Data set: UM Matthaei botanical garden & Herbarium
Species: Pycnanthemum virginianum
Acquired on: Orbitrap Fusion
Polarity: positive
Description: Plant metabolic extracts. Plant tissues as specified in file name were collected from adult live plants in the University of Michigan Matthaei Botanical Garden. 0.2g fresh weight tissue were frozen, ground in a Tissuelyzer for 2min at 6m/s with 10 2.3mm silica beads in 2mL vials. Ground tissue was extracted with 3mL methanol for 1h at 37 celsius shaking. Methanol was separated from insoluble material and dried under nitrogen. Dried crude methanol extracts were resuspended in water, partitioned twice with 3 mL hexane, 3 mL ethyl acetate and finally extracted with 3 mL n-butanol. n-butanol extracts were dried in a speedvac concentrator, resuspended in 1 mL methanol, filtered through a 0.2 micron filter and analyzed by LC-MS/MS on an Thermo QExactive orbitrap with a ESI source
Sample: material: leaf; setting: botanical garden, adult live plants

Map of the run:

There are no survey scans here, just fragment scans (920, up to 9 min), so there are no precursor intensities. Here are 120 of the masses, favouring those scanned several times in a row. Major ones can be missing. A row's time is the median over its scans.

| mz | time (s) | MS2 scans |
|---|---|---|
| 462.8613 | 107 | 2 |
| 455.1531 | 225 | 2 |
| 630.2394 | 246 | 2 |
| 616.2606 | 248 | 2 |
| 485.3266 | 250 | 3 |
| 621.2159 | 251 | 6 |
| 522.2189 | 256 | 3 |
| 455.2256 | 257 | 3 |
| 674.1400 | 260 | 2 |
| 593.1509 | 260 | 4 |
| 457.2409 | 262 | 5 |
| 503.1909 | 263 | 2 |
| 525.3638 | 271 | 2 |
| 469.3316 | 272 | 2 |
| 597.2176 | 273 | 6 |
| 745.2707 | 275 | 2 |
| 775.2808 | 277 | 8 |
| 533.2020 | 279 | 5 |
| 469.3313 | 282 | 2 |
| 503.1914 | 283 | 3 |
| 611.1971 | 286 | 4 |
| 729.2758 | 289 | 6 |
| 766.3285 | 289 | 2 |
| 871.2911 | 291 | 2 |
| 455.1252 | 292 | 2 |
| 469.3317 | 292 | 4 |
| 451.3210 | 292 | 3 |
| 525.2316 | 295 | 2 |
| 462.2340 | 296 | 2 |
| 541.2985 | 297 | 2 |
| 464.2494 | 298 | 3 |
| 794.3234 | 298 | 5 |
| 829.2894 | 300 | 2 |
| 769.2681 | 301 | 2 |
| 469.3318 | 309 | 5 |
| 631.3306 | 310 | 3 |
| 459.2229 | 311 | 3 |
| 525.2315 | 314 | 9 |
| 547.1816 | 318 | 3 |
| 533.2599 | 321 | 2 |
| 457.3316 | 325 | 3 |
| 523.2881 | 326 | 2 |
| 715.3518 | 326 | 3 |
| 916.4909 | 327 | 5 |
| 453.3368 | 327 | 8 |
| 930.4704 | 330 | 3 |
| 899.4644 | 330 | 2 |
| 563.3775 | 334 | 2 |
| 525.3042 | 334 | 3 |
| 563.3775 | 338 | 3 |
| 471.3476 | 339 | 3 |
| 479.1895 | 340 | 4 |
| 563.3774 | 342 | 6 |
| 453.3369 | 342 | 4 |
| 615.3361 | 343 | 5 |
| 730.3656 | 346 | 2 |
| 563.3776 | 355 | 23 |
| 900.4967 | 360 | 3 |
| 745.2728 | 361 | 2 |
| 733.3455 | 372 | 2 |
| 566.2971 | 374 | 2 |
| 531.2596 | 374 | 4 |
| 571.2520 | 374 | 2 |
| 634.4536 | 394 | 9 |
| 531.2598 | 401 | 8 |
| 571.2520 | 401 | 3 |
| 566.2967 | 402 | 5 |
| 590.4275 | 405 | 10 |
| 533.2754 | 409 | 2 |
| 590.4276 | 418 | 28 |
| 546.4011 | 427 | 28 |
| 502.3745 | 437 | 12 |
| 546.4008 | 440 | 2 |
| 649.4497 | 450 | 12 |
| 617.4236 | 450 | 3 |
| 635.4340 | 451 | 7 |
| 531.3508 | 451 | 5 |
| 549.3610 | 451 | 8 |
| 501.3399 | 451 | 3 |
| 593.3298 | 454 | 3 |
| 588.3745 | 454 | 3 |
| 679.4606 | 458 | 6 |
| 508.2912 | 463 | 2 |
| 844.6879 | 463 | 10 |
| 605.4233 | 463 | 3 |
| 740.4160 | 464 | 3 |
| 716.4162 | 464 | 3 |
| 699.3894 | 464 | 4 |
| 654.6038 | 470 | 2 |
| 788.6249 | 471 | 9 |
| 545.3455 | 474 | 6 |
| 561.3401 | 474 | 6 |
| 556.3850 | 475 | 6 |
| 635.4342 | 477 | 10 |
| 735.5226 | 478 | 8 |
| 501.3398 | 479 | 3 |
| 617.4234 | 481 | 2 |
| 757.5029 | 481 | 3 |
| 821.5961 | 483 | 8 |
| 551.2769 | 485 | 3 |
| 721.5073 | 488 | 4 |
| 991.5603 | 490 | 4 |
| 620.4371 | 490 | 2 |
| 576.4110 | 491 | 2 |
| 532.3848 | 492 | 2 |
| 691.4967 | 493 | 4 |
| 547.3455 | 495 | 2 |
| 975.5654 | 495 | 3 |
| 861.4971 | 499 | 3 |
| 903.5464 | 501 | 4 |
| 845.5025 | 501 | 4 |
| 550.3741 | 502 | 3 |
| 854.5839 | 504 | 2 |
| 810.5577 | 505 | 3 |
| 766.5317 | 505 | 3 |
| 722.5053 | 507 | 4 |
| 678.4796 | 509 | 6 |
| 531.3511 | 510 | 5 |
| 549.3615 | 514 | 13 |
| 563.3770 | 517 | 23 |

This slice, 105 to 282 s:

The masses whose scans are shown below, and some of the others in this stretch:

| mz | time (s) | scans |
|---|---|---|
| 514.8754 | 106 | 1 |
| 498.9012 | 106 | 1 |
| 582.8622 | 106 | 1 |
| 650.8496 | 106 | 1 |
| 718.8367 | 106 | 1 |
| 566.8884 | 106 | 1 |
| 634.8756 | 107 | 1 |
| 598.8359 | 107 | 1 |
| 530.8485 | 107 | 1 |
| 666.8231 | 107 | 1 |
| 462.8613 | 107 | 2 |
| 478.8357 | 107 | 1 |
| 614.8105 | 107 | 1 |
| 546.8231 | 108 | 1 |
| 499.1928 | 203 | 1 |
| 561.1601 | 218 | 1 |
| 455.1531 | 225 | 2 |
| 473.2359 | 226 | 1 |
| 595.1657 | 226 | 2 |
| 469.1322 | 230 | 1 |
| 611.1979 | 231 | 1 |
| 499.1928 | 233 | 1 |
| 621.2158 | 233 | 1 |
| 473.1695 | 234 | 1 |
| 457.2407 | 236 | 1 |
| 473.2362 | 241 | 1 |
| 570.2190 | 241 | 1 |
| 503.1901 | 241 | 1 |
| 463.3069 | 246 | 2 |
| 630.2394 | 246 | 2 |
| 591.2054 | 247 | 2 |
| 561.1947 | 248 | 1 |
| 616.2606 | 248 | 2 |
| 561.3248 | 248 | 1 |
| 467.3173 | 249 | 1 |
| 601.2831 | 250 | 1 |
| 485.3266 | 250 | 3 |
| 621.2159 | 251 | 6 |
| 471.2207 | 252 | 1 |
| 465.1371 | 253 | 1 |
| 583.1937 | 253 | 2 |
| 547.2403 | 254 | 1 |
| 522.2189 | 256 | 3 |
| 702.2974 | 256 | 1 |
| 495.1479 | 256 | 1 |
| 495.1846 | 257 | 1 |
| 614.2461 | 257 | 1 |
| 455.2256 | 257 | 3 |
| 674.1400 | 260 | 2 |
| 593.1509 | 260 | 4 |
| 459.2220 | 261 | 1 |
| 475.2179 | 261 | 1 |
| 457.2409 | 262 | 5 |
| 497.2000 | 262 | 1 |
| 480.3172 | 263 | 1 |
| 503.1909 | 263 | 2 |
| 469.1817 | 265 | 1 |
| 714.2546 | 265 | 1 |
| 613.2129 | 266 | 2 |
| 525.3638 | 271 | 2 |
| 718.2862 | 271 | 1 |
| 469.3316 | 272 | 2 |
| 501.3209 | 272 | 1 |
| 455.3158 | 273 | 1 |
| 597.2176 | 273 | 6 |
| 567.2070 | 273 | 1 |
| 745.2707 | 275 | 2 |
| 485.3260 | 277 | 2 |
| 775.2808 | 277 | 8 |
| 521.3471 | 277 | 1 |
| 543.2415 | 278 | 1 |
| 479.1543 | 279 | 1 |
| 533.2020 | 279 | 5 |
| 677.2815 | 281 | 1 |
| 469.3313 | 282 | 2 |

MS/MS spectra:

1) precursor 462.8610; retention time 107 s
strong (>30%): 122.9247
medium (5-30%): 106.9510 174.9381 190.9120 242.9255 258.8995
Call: Likely inorganic or metal-containing ion.

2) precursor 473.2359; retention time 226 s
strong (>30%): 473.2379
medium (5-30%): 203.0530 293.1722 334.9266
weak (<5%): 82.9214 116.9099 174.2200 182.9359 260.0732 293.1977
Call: Tentative composition C21H38NaO10+. Likely class: Prenol lipids.
Possible structures for C21H38O10 [M+Na]+ (probability):
Atractyloside B, CC(C)(OC1OC(CO)C(O)C(O)C1O)C1CCC(O)(CO)C2CC(O)C(C)(O)C2C1 0.20
Dictamnoside D, CC(C)(O)C1CCC2(CO)C(O)CCC(C)(O)C2C1OC1OC(CO)C(O)C(O)C1O 0.10
none of these 0.70

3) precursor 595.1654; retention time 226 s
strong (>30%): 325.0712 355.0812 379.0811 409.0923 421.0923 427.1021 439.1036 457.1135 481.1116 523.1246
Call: Fragment formulas: 457.1135 C23H21O10+, 325.0712 C18H13O6+. [M+H]+ of Vicenin 2 (C27H30O15); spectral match. O=c1cc(-c2ccc(O)cc2)oc2c(C3OC(CO)C(O)C(O)C3O)c(O)c(C3OC(CO)C(O)C(O)C3O)c(O)c12 Regioisomers cannot be ruled out by MS2. Class: Phenylpropanoids and polyketides > Flavonoids.

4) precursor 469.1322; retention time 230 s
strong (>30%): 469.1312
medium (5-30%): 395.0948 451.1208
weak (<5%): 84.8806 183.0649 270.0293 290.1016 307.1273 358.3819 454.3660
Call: Assigned ions: 451.1208 C19H24NaO11+, 395.0948 C16H20NaO10+, 183.0649 C9H11O4+. Tentative composition C19H26NaO12+.

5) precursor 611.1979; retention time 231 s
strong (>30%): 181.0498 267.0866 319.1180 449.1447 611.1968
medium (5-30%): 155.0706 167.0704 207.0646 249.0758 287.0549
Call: Fragment formulas: 449.1447 C22H25O10+, 319.1180 C17H19O6+, 267.0866 C13H15O6+, 207.0646 C11H11O4+, 181.0498 C9H9O4+, 155.0706 C8H11O3+. Tentative composition C28H35O15+.

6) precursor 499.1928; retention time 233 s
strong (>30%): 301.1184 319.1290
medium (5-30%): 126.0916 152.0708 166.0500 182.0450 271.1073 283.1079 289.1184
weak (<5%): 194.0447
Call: Assigned ions: 319.1290 C16H19N2O5+, 301.1184 C16H17N2O4+, 166.0500 C8H8NO3+, 152.0708 C8H10NO2+. Likely formula C22H30N2O11 ([M+H]+, ion C22H31N2O11+).

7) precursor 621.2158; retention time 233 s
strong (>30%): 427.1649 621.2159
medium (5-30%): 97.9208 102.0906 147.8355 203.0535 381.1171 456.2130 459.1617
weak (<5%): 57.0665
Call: Ion formula C28H38NaO14+; adduct and structure open. A better scan would help confirm this.

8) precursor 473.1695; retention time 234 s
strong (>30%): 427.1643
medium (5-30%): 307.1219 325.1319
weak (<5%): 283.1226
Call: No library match. Formula candidates: C19H29N4O8S+, score 0.13. Losses from the precursor: CH2O2 to 427.1643.

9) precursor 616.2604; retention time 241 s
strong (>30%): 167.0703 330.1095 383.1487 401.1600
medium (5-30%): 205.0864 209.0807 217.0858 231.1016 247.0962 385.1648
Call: Peaks explained: 217.0858 C13H13O3+, 167.0703 C9H11O3+. Likely formula C28H38O14 ([M+NH4]+, ion C28H42NO14+). Likely class: Lignan glycosides.

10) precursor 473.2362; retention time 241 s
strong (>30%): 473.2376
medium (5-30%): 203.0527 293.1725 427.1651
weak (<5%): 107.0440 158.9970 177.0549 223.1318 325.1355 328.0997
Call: Peaks explained: 293.1725 C15H26NaO4+, 223.1318 C11H20NaO3+, 203.0527 C6H12NaO6+. Likely formula C21H38O10 ([M+Na]+, ion C21H38NaO10+).
Possible structures for C21H38O10 [M+Na]+ (probability):
Atractyloside B, CC(C)(OC1OC(CO)C(O)C(O)C1O)C1CCC(O)(CO)C2CC(O)C(C)(O)C2C1 0.17
none of these 0.83

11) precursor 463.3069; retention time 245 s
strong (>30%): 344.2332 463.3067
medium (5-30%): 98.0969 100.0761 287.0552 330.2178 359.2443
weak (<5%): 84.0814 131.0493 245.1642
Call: Tentatively O=C1CC(c2ccccc2)NCCCNCCCCN(C(=O)C=Cc2ccccc2)CCCN1 or a related isomer (C28H38N4O2, [M+H]+).
Possible structures for C28H38N4O2 [M+H]+ (probability):
O=C1CC(c2ccccc2)NCCCNCCCCN(C(=O)C=Cc2ccccc2)CCCN1 0.35
none of these 0.65

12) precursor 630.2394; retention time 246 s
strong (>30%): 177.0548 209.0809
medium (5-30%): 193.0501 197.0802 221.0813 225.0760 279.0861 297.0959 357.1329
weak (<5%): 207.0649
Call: Fragments: 225.0760 C11H13O5+, 209.0809 C11H13O4+, 193.0501 C10H9O4+, 177.0548 C10H9O3+. Likely formula C28H36O15 ([M+NH4]+, ion C28H40NO15+).

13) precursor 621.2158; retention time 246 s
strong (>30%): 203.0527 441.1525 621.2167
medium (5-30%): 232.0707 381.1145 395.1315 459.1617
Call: Comes out with scan 9, and together they fit one molecule, C28H38O14, as [M+NH4]+ there and [M+Na]+ here. Assigned product ions: 459.1617 C22H28NaO9+, 441.1525 C22H26NaO8+, 395.1315 C17H24NaO9+, 381.1145 C16H22NaO9+, 203.0527 C6H12NaO6+. Tentatively COc1cc(C(OC2OC(CO)C(O)C(O)C2O)C(CO)Oc2c(OC)cc(C=CCO)cc2OC)cc(OC)c1O or a related isomer (C28H38O14, [M+Na]+).
Possible structures for C28H38O14 [M+Na]+ (probability):
COc1cc(C(OC2OC(CO)C(O)C(O)C2O)C(CO)Oc2c(OC)cc(C=CCO)cc2OC)cc(OC)c1O 0.36
COc1cc(C(O)C(COC2OC(CO)C(O)C(O)C2O)Oc2c(OC)cc(CC=CO)cc2OC)cc(OC)c1O 0.04
none of these 0.60

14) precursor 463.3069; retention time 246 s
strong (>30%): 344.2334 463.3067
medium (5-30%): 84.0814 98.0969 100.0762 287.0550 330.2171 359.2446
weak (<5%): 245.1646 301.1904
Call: Fragment formulas: 344.2334 C20H30N3O2+, 98.0969 C6H12N+. Tentatively O=C1CC(c2ccccc2)NCCCNCCCCN(C(=O)C=Cc2ccccc2)CCCN1 or a related isomer (C28H38N4O2, [M+H]+).
Possible structures for C28H38N4O2 [M+H]+ (probability):
O=C1CC(c2ccccc2)NCCCNCCCCN(C(=O)C=Cc2ccccc2)CCCN1 0.35
none of these 0.65

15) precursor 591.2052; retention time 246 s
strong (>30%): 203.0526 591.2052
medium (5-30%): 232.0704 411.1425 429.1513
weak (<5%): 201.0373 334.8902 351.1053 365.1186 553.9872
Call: Peaks explained: 429.1513 C21H26NaO8+, 411.1425 C21H24NaO7+, 203.0526 C6H12NaO6+, 201.0373 C6H10NaO6+. Likely formula C27H36O13 ([M+Na]+, ion C27H36NaO13+).
Possible structures for C27H36O13 [M+Na]+ (probability):
Guaiacylglycerol beta-sinapyl ether 7-O-glucoside, COc1cc(C(OC2OC(CO)C(O)C(O)C2O)C(CO)Oc2c(OC)cc(C=CCO)cc2OC)ccc1O 0.44
COc1cc(C(O)C(COC2OC(CO)C(O)C(O)C2O)Oc2c(OC)cc(CC=CO)cc2OC)ccc1O 0.04
none of these 0.52

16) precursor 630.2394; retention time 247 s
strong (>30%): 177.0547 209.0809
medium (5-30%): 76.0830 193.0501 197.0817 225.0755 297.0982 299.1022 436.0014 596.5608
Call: Peaks explained: 225.0755 C11H13O5+, 209.0809 C11H13O4+, 193.0501 C10H9O4+, 177.0547 C10H9O3+. Likely formula C28H36O15 ([M+NH4]+, ion C28H40NO15+).
Possible structures for C28H36O15 [M+NH4]+ (probability):
COc1cc(C2OCC3(O)C(c4cc(OC)c(OC5OC(CO)C(O)C(O)C5O)c(OC)c4)OCC23O)cc(OC)c1O 0.10
none of these 0.90

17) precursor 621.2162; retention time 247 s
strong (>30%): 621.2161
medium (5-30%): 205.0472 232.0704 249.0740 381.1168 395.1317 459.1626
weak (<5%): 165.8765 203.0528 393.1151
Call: Comes out with scan 9, and the two masses fit one molecule, C28H38O14, as [M+NH4]+ there and [M+Na]+ here. So this ion is probably C28H38NaO14+.
Possible structures for C28H38O14 [M+Na]+ (probability):
COc1cc(C=CCO)cc(OC)c1OC(CO)C(O)c1cc(OC)c(OC2OC(CO)C(O)C(O)C2O)c(OC)c1 0.44
COc1cc(C(O)C(COC2OC(CO)C(O)C(O)C2O)Oc2c(OC)cc(CC=CO)cc2OC)cc(OC)c1O 0.04
COc1cc(OC(CO)C(O)c2cc(OC)c(OC3OC(CO)C(O)C(O)C3O)c(OC)c2)c(OC)cc1C=CCO 0.04
none of these 0.48

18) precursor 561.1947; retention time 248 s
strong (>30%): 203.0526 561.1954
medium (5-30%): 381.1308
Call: Assigned ions: 381.1308 C20H22NaO6+, 203.0526 C6H12NaO6+. Likely Tanegoside (Not validated), COc1cc(C2OCC(C(OC3OC(CO)C(O)C(O)C3O)c3ccc(O)c(OC)c3)C2CO)ccc1O or a close isomer (C26H34O12, [M+Na]+).

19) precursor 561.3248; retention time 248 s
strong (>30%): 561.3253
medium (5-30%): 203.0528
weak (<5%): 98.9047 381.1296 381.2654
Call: Tentative composition C26H50NaO11+.
Possible structures for C26H50O11 [M+Na]+ (probability):
CCCCCCCCCCCCCCOC1OC(CO)C(OC2OC(CO)C(O)C(O)C2O)C(O)C1O 0.44
none of these 0.56

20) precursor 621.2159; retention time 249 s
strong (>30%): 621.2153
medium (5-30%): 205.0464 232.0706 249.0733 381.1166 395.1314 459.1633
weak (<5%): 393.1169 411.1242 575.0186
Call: Elutes with scan 9, and the two masses fit one molecule, C28H38O14, as [M+NH4]+ there and [M+Na]+ here. That would make the ion C28H38NaO14+.
Possible structures for C28H38O14 [M+Na]+ (probability):
COc1cc(C=CCO)cc(OC)c1OC(CO)C(O)c1cc(OC)c(OC2OC(CO)C(O)C(O)C2O)c(OC)c1 0.44
COc1cc(C(O)C(COC2OC(CO)C(O)C(O)C2O)Oc2c(OC)cc(CC=CO)cc2OC)cc(OC)c1O 0.04
COc1cc(OC(CO)C(O)c2cc(OC)c(OC3OC(CO)C(O)C(O)C3O)c(OC)c2)c(OC)cc1C=CCO 0.04
none of these 0.48

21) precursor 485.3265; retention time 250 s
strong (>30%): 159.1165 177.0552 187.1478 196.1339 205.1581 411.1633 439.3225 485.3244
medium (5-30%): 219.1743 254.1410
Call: Peaks explained: 439.3225 C29H43O3+, 219.1743 C15H23O+, 205.1581 C14H21O+, 187.1478 C14H19+, 177.0552 C10H9O3+, 159.1165 C12H15+. Tentative composition C30H45O5+.

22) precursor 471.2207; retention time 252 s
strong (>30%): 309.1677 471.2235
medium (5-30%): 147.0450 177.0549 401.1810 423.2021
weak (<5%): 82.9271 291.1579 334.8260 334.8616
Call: Assigned product ions: 423.2021 C20H32NaO8+, 309.1677 C15H26NaO5+, 177.0549 C10H9O3+. Tentative composition C21H36NaO10+.

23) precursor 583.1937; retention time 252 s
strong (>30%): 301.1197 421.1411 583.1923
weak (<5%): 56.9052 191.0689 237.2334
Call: Tentative composition C27H33O14+. What was isolated is the M+2 isotope of that ion.

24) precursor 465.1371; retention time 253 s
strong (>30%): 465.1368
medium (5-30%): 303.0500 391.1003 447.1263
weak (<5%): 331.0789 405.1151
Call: Assigned ions: 447.1263 C20H24NaO10+, 405.1151 C18H22NaO9+, 391.1003 C17H20NaO9+, 331.0789 C15H16NaO7+. Tentative composition C20H26NaO11+.
Possible structures for C20H26O11 [M+Na]+ (probability):
Yadanziolide B, CC1=CC(=O)C(O)C2(C)C1C(O)C1OC(=O)C(O)C3(O)C4(CO)OCC13C2C(O)C4O 0.10
none of these 0.90

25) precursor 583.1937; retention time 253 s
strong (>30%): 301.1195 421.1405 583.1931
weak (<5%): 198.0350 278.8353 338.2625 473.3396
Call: Tentative composition C27H33O14+. What was isolated is the M+2 isotope of that ion.

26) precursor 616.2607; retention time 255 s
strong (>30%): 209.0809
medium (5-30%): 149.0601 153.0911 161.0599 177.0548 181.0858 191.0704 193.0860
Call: Comes out with scan 13, and together they fit one molecule, C28H38O14, as [M+Na]+ there and [M+NH4]+ here. From this scan alone: Tentatively COc1cc(C=CCO)cc(OC)c1OC(CO)C(O)c1cc(OC)c(OC2OC(CO)C(O)C(O)C2O)c(OC)c1 or a related isomer (C28H38O14, [M+NH4]+). Likely class: Lignan glycosides.
Possible structures for C28H38O14 [M+NH4]+ (probability):
COc1cc(C=CCO)cc(OC)c1OC(CO)C(O)c1cc(OC)c(OC2OC(CO)C(O)C(O)C2O)c(OC)c1 0.11
COc1cc(C(O)C(COC2OC(CO)C(O)C(O)C2O)Oc2c(OC)cc(C=CCO)cc2OC)cc(OC)c1O 0.09
COc1cc(C(O)C(CO)Oc2c(OC)cc(C=CCOC3OC(CO)C(O)C(O)C3O)cc2OC)cc(OC)c1O 0.04
COc1cc(C(O)C(COC2C(O)OC(CO)C(O)C2O)Oc2c(OC)cc(C=CCO)cc2OC)cc(OC)c1O 0.03
none of these 0.73

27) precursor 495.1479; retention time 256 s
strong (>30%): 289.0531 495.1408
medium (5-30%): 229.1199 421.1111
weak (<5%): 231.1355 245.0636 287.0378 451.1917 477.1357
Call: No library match. Formula candidates: C21H28NaO12+, score 0.80; C18H27N2O14+, score 0.16. Top candidate: [M+Na]+ of C21H28O12. Assuming C21H28NaO12+: assigned ions: 421.1111 C18H22NaO10+, 289.0531 C9H14NaO9+.

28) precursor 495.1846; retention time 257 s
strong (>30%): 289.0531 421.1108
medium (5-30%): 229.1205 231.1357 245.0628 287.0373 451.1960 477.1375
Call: Assigned product ions: 421.1108 C18H22NaO10+, 289.0531 C9H14NaO9+. Likely formula C22H32O11 ([M+Na]+, ion C22H32NaO11+).

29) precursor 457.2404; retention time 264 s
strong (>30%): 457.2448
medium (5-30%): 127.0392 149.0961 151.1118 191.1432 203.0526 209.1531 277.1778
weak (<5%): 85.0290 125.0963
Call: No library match. Formula candidates: C21H38NaO9+, score 0.19. Losses from the precursor: C6H12O6 to 277.1778. Small ions: 85.0290 C4H5O2+.

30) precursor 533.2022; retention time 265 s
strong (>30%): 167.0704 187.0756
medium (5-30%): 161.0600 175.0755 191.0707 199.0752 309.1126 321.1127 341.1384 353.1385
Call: Assigned ions: 353.1385 C21H21O5+, 341.1384 C20H21O5+, 309.1126 C19H17O4+, 187.0756 C12H11O2+, 175.0755 C11H11O2+, 167.0704 C9H11O3+. Tentatively COc1cc(C2Oc3c(OC)cc(C=CCO)cc3C2COC2OC(CO)C(O)C(O)C2O)cc(OC)c1O or a related isomer (C27H34O12, [M+H-H2O]+). Likely class: 2-arylbenzofuran flavonoids.

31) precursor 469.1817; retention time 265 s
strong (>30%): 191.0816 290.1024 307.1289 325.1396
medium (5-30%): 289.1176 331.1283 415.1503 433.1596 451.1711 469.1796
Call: Tentative composition C21H29N2O10+. A better scan would help confirm this.

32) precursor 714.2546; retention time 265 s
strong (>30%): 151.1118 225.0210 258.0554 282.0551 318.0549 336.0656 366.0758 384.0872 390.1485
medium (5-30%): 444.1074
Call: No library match. Formula candidates: C39H40NO12+, score 0.42; C31H44N3O14S+, score 0.11. Losses from the precursor: C12H20O10 to 390.1485.

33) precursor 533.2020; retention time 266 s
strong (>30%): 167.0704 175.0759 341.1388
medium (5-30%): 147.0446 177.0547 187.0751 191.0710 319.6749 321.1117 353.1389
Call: Fragment formulas: 175.0759 C11H11O2+, 167.0704 C9H11O3+. Tentatively COc1cc(C2Oc3c(OC)cc(C=CCO)cc3C2COC2OC(CO)C(O)C(O)C2O)cc(OC)c1O or a related isomer (C27H34O12, [M+H-H2O]+). Likely class: 2-arylbenzofuran flavonoids.

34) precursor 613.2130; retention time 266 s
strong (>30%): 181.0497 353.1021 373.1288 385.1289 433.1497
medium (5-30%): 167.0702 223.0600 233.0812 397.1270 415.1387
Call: Peaks explained: 433.1497 C22H25O9+, 385.1289 C21H21O7+, 373.1288 C20H21O7+. Likely formula C28H36O15 ([M+H]+, ion C28H37O15+). Likely class: Lignan glycosides.

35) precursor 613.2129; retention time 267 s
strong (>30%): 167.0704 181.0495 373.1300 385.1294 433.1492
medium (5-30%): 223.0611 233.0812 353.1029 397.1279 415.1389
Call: Assigned product ions: 433.1492 C22H25O9+, 385.1294 C21H21O7+, 181.0495 C9H9O4+, 167.0704 C9H11O3+. Likely formula C28H36O15 ([M+H]+, ion C28H37O15+). Likely class: Lignan glycosides.

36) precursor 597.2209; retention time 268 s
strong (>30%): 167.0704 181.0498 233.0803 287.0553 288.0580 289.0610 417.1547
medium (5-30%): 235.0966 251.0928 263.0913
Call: Tentatively COc1cc(C(=O)C2COC(c3cc(OC)c(OC4OC(CO)C(O)C(O)C4O)c(OC)c3)C2CO)cc(OC)c1O or a related isomer (C28H36O14, [M+H]+). Likely class: Lignan glycosides.

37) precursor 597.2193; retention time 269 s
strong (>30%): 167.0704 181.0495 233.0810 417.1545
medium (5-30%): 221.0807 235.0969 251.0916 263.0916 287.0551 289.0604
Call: Assigned ions: 417.1545 C22H25O8+, 233.0810 C13H13O4+, 181.0495 C9H9O4+, 167.0704 C9H11O3+. Tentatively COc1cc(C(=O)C2COC(c3cc(OC)c(OC4OC(CO)C(O)C(O)C4O)c(OC)c3)C2CO)cc(OC)c1O or a related isomer (C28H36O14, [M+H]+). Likely class: Lignan glycosides.

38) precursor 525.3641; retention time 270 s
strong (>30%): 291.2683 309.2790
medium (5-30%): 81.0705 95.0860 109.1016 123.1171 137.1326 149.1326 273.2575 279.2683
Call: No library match. Formula candidates: C27H49N4O6+, score 0.16. Small ions: 149.1326 C11H17+, 137.1326 C10H17+, 123.1171 C9H15+, 109.1016 C8H13+, 95.0860 C7H11+.

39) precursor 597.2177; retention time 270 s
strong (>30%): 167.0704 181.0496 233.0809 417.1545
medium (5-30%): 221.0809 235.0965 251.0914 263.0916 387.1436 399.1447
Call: Peaks explained: 417.1545 C22H25O8+, 233.0809 C13H13O4+, 167.0704 C9H11O3+. Tentatively COc1cc(C(=O)C2COC(c3cc(OC)c(OC4OC(CO)C(O)C(O)C4O)c(OC)c3)C2CO)cc(OC)c1O or a related isomer (C28H36O14, [M+H]+). Likely class: Lignan glycosides.

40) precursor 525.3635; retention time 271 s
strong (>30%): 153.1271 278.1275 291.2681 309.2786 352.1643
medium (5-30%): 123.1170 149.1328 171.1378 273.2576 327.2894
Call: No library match. No confident formula. Small ions: 149.1328 C11H17+, 123.1170 C9H15+.

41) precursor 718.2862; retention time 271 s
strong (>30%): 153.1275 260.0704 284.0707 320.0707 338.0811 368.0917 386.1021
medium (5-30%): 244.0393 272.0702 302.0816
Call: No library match. Formula candidates: C39H44NO12+, score 0.37; C34H49NNaO12S+, score 0.16.

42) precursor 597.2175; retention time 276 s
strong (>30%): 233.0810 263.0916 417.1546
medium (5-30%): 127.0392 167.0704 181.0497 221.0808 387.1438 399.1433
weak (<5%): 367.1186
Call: Tentatively COc1cc(C(=O)C2COC(c3cc(OC)c(OC4OC(CO)C(O)C(O)C4O)c(OC)c3)C2CO)cc(OC)c1O or a related isomer (C28H36O14, [M+H]+). Likely class: Lignan glycosides.

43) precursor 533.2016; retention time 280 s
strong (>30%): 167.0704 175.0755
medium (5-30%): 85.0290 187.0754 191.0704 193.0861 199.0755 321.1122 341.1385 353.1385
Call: Tentatively COc1cc(C2Oc3c(OC)cc(C=CCO)cc3C2COC2OC(CO)C(O)C(O)C2O)cc(OC)c1O or a related isomer (C27H34O12, [M+H-H2O]+). Likely class: 2-arylbenzofuran flavonoids.

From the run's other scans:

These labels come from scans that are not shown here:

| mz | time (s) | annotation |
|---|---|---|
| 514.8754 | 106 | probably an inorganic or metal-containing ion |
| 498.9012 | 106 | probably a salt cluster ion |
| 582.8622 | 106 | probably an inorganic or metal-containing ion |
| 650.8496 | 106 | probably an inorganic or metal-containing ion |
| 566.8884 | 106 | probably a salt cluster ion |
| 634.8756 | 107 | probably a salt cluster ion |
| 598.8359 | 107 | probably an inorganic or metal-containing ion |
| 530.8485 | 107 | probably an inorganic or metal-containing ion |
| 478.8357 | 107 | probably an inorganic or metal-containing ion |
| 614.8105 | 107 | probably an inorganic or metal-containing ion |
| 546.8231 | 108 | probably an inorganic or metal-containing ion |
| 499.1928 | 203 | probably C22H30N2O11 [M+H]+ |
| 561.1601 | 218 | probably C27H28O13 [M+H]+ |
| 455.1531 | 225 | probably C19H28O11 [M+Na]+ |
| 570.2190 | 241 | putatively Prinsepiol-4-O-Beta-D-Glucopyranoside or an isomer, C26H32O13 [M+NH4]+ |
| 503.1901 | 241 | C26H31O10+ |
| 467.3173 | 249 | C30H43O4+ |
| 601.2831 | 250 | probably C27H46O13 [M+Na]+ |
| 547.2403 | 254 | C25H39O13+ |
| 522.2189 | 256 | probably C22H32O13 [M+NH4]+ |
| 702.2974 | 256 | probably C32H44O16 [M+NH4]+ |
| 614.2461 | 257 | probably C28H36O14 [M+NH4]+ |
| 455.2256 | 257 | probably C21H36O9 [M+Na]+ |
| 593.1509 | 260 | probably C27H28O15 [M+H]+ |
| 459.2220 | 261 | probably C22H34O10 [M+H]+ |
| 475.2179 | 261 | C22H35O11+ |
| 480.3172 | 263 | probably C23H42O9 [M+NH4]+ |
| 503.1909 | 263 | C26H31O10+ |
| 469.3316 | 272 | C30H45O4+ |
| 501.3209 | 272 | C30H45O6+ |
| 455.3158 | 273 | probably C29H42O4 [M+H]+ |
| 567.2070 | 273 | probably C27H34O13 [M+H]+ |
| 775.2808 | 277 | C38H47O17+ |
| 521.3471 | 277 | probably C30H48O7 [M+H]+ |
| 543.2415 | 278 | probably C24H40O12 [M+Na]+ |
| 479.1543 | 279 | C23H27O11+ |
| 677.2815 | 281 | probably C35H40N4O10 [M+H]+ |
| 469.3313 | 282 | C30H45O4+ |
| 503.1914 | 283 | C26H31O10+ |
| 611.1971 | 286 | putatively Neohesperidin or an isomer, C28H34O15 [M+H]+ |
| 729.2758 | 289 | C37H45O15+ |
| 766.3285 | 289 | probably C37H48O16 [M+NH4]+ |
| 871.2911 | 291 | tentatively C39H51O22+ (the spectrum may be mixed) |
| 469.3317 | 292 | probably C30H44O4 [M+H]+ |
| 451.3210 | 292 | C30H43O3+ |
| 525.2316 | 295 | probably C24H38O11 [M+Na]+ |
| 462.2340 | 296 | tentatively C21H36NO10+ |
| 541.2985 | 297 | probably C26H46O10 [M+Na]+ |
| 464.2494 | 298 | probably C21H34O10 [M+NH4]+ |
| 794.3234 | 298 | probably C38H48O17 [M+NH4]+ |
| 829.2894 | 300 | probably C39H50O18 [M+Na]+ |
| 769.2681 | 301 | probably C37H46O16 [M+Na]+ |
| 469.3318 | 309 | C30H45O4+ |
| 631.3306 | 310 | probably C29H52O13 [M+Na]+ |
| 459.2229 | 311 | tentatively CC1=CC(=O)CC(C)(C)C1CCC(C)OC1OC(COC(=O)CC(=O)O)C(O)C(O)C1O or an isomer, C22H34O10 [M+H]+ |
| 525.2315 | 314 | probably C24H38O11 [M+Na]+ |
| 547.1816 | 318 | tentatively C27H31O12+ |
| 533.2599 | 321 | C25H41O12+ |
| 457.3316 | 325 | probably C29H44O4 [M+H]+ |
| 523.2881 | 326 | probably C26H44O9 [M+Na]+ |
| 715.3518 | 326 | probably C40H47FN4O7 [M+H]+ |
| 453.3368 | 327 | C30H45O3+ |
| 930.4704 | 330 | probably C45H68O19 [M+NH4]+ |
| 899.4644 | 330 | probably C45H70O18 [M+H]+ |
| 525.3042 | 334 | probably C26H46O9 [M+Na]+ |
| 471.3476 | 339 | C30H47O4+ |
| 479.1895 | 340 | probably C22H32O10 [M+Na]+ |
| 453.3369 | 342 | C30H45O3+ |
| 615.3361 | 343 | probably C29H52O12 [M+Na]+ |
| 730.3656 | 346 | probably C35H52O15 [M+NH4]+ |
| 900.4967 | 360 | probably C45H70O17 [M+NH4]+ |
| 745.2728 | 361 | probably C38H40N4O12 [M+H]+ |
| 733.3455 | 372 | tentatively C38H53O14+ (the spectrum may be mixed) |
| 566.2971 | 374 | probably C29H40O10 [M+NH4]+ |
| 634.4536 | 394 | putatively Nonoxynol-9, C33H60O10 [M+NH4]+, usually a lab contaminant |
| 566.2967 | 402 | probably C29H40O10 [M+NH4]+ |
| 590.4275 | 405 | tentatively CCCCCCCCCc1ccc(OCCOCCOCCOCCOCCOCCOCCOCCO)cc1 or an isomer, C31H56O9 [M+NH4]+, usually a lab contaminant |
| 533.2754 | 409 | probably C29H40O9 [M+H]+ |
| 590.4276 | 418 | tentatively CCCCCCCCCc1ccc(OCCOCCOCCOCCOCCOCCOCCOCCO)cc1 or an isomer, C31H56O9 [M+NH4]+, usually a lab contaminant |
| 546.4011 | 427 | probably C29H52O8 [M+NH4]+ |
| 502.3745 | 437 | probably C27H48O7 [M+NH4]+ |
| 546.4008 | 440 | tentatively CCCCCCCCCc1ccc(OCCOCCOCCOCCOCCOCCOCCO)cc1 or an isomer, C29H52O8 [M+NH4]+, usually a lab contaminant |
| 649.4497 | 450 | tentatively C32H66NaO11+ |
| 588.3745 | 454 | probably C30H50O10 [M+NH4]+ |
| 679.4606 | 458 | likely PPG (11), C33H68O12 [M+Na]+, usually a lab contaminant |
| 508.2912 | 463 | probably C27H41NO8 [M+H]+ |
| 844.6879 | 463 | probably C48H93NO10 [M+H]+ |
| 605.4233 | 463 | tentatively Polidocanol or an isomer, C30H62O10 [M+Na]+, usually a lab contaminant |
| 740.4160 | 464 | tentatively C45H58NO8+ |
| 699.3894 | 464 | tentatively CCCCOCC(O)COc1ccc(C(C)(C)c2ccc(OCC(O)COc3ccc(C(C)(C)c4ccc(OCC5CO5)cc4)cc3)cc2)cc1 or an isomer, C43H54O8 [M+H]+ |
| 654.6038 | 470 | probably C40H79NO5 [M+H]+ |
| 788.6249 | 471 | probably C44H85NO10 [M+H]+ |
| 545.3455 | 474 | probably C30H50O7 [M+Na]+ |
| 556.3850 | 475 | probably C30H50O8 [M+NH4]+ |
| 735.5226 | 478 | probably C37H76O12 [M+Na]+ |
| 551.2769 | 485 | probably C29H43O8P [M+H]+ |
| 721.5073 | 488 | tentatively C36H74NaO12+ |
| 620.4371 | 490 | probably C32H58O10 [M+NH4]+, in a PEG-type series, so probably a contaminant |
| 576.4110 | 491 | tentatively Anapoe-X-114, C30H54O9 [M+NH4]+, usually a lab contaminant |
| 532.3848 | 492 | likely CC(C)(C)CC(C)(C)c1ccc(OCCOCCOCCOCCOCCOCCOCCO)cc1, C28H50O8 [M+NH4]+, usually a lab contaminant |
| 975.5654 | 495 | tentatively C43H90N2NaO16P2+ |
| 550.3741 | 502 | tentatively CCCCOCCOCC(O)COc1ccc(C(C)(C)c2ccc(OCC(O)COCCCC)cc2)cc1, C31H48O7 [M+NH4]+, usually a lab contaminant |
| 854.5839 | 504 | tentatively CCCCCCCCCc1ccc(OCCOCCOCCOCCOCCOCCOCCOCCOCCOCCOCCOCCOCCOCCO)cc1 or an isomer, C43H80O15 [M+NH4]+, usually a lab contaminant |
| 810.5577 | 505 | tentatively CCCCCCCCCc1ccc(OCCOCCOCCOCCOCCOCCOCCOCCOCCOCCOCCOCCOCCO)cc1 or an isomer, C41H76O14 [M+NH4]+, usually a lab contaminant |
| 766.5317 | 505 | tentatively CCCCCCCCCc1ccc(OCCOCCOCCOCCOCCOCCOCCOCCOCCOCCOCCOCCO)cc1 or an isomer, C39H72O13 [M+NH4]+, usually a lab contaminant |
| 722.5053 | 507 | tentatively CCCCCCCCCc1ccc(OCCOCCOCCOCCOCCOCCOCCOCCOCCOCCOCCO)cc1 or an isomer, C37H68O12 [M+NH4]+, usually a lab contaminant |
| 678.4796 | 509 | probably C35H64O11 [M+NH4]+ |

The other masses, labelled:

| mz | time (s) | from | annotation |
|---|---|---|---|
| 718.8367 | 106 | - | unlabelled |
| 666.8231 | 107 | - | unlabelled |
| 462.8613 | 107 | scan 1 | probably an inorganic or metal-containing ion |
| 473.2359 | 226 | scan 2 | tentatively C21H38NaO10+ |
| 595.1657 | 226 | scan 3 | putatively Vicenin 2, C27H30O15 [M+H]+ |
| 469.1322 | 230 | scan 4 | tentatively C19H26NaO12+ |
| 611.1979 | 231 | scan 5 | tentatively C28H35O15+ |
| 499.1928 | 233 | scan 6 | probably C22H30N2O11 [M+H]+ |
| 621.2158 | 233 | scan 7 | probably C28H38NaO14+ |
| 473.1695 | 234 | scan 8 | unlabelled |
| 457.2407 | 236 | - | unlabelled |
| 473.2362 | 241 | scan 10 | probably C21H38O10 [M+Na]+ |
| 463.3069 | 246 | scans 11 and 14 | tentatively O=C1CC(c2ccccc2)NCCCNCCCCN(C(=O)C=Cc2ccccc2)CCCN1 or an isomer, C28H38N4O2 [M+H]+ |
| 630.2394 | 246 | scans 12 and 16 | probably C28H36O15 [M+NH4]+ |
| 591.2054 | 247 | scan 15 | probably C27H36O13 [M+Na]+ |
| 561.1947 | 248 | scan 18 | likely Tanegoside (Not validated) or an isomer, C26H34O12 [M+Na]+ |
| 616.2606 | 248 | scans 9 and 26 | tentatively COc1cc(C=CCO)cc(OC)c1OC(CO)C(O)c1cc(OC)c(OC2OC(CO)C(O)C(O)C2O)c(OC)c1 or an isomer, C28H38O14 [M+NH4]+ |
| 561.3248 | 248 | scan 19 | tentatively C26H50NaO11+ |
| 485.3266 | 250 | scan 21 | tentatively C30H45O5+ |
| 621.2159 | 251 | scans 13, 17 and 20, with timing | tentatively COc1cc(C(OC2OC(CO)C(O)C(O)C2O)C(CO)Oc2c(OC)cc(C=CCO)cc2OC)cc(OC)c1O or an isomer, C28H38O14 [M+Na]+, though it may just be [M+Na]+ of the molecule that gives 616.2606 (C28H38O14) |
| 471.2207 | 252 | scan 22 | tentatively C21H36NaO10+ |
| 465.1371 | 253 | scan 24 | tentatively C20H26NaO11+ |
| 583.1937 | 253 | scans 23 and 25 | perhaps an isotope peak of C27H33O14+ |
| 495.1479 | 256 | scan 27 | unlabelled |
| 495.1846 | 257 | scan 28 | probably C22H32O11 [M+Na]+ |
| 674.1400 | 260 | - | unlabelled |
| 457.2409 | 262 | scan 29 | unlabelled |
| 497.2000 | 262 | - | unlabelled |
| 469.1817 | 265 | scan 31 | tentatively C21H29N2O10+ |
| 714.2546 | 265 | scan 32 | unlabelled |
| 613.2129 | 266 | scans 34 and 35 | probably C28H36O15 [M+H]+ |
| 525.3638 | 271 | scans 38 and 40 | unlabelled |
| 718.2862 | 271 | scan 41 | unlabelled |
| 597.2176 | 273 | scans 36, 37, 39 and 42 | tentatively COc1cc(C(=O)C2COC(c3cc(OC)c(OC4OC(CO)C(O)C(O)C4O)c(OC)c3)C2CO)cc(OC)c1O or an isomer, C28H36O14 [M+H]+ |
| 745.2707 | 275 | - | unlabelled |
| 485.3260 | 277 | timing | probably [M+H-2H2O]+ of the molecule that gives 521.3471 (C30H48O7) |
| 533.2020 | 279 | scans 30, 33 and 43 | tentatively COc1cc(C2Oc3c(OC)cc(C=CCO)cc3C2COC2OC(CO)C(O)C(O)C2O)cc(OC)c1O or an isomer, C27H34O12 [M+H-H2O]+ |
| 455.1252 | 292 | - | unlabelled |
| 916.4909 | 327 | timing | probably [M+NH4]+ of the molecule that gives 899.4644 (C45H70O18) |
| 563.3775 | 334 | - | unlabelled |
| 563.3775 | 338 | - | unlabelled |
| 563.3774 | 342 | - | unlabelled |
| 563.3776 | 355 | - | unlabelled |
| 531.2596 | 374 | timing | probably [M+H-H2O]+ of the molecule that gives 566.2971 (C29H40O10) |
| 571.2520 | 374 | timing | probably [M+Na]+ of the molecule that gives 566.2971 (C29H40O10) |
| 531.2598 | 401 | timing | probably [M+H-H2O]+ of the molecule that gives 566.2967 (C29H40O10) |
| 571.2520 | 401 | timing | probably [M+Na]+ of the molecule that gives 566.2967 (C29H40O10) |
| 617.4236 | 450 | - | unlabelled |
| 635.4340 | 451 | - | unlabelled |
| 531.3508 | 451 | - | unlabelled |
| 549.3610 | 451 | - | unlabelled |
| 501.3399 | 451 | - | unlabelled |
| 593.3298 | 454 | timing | probably [M+Na]+ of the molecule that gives 588.3745 (C30H50O10) |
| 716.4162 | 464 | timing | probably [M+NH4]+ of the molecule that gives 699.3894 (C43H54O8) |
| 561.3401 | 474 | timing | probably [M+Na]+ of the molecule that gives 556.3850 (C30H50O8) |
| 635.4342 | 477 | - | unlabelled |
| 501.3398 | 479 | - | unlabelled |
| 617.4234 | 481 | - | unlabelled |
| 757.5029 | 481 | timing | probably [M+2Na-H]+ of the molecule that gives 735.5226 (C37H76O12) |
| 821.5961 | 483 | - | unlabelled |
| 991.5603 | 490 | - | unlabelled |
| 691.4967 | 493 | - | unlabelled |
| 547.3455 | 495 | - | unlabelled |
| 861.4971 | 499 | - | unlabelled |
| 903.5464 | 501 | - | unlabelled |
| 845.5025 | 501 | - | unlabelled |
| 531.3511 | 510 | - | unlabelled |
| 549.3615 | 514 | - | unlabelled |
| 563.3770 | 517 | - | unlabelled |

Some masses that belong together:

- At 277 s, 2 masses probably come from one molecule, C30H48O7: 521.3471 [M+H]+ and 485.3260 [M+H-2H2O]+.
- At 330 s, 2 masses probably come from one molecule, C45H70O18: 899.4644 [M+H]+ and 916.4909 [M+NH4]+.
- At 374 s, 3 masses probably come from one molecule, C29H40O10: 566.2971 [M+NH4]+, 571.2520 [M+Na]+ and 531.2596 [M+H-H2O]+.
- At 402 s, 3 masses probably come from one molecule, C29H40O10: 566.2967 [M+NH4]+, 571.2520 [M+Na]+ and 531.2598 [M+H-H2O]+.
- At 454 s, 2 masses probably come from one molecule, C30H50O10: 588.3745 [M+NH4]+ and 593.3298 [M+Na]+.
- At 464 s, 2 masses probably come from one molecule, tentatively CCCCOCC(O)COc1ccc(C(C)(C)c2ccc(OCC(O)COc3ccc(C(C)(C)c4ccc(OCC5CO5)cc4)cc3)cc2)cc1 or an isomer (C43H54O8): 699.3894 [M+H]+ and 716.4162 [M+NH4]+.
- At 475 s, 2 masses probably come from one molecule, C30H50O8: 556.3850 [M+NH4]+ and 561.3401 [M+Na]+.
- At 478 s, 2 masses probably come from one molecule, C37H76O12: 735.5226 [M+Na]+ and 757.5029 [M+2Na-H]+.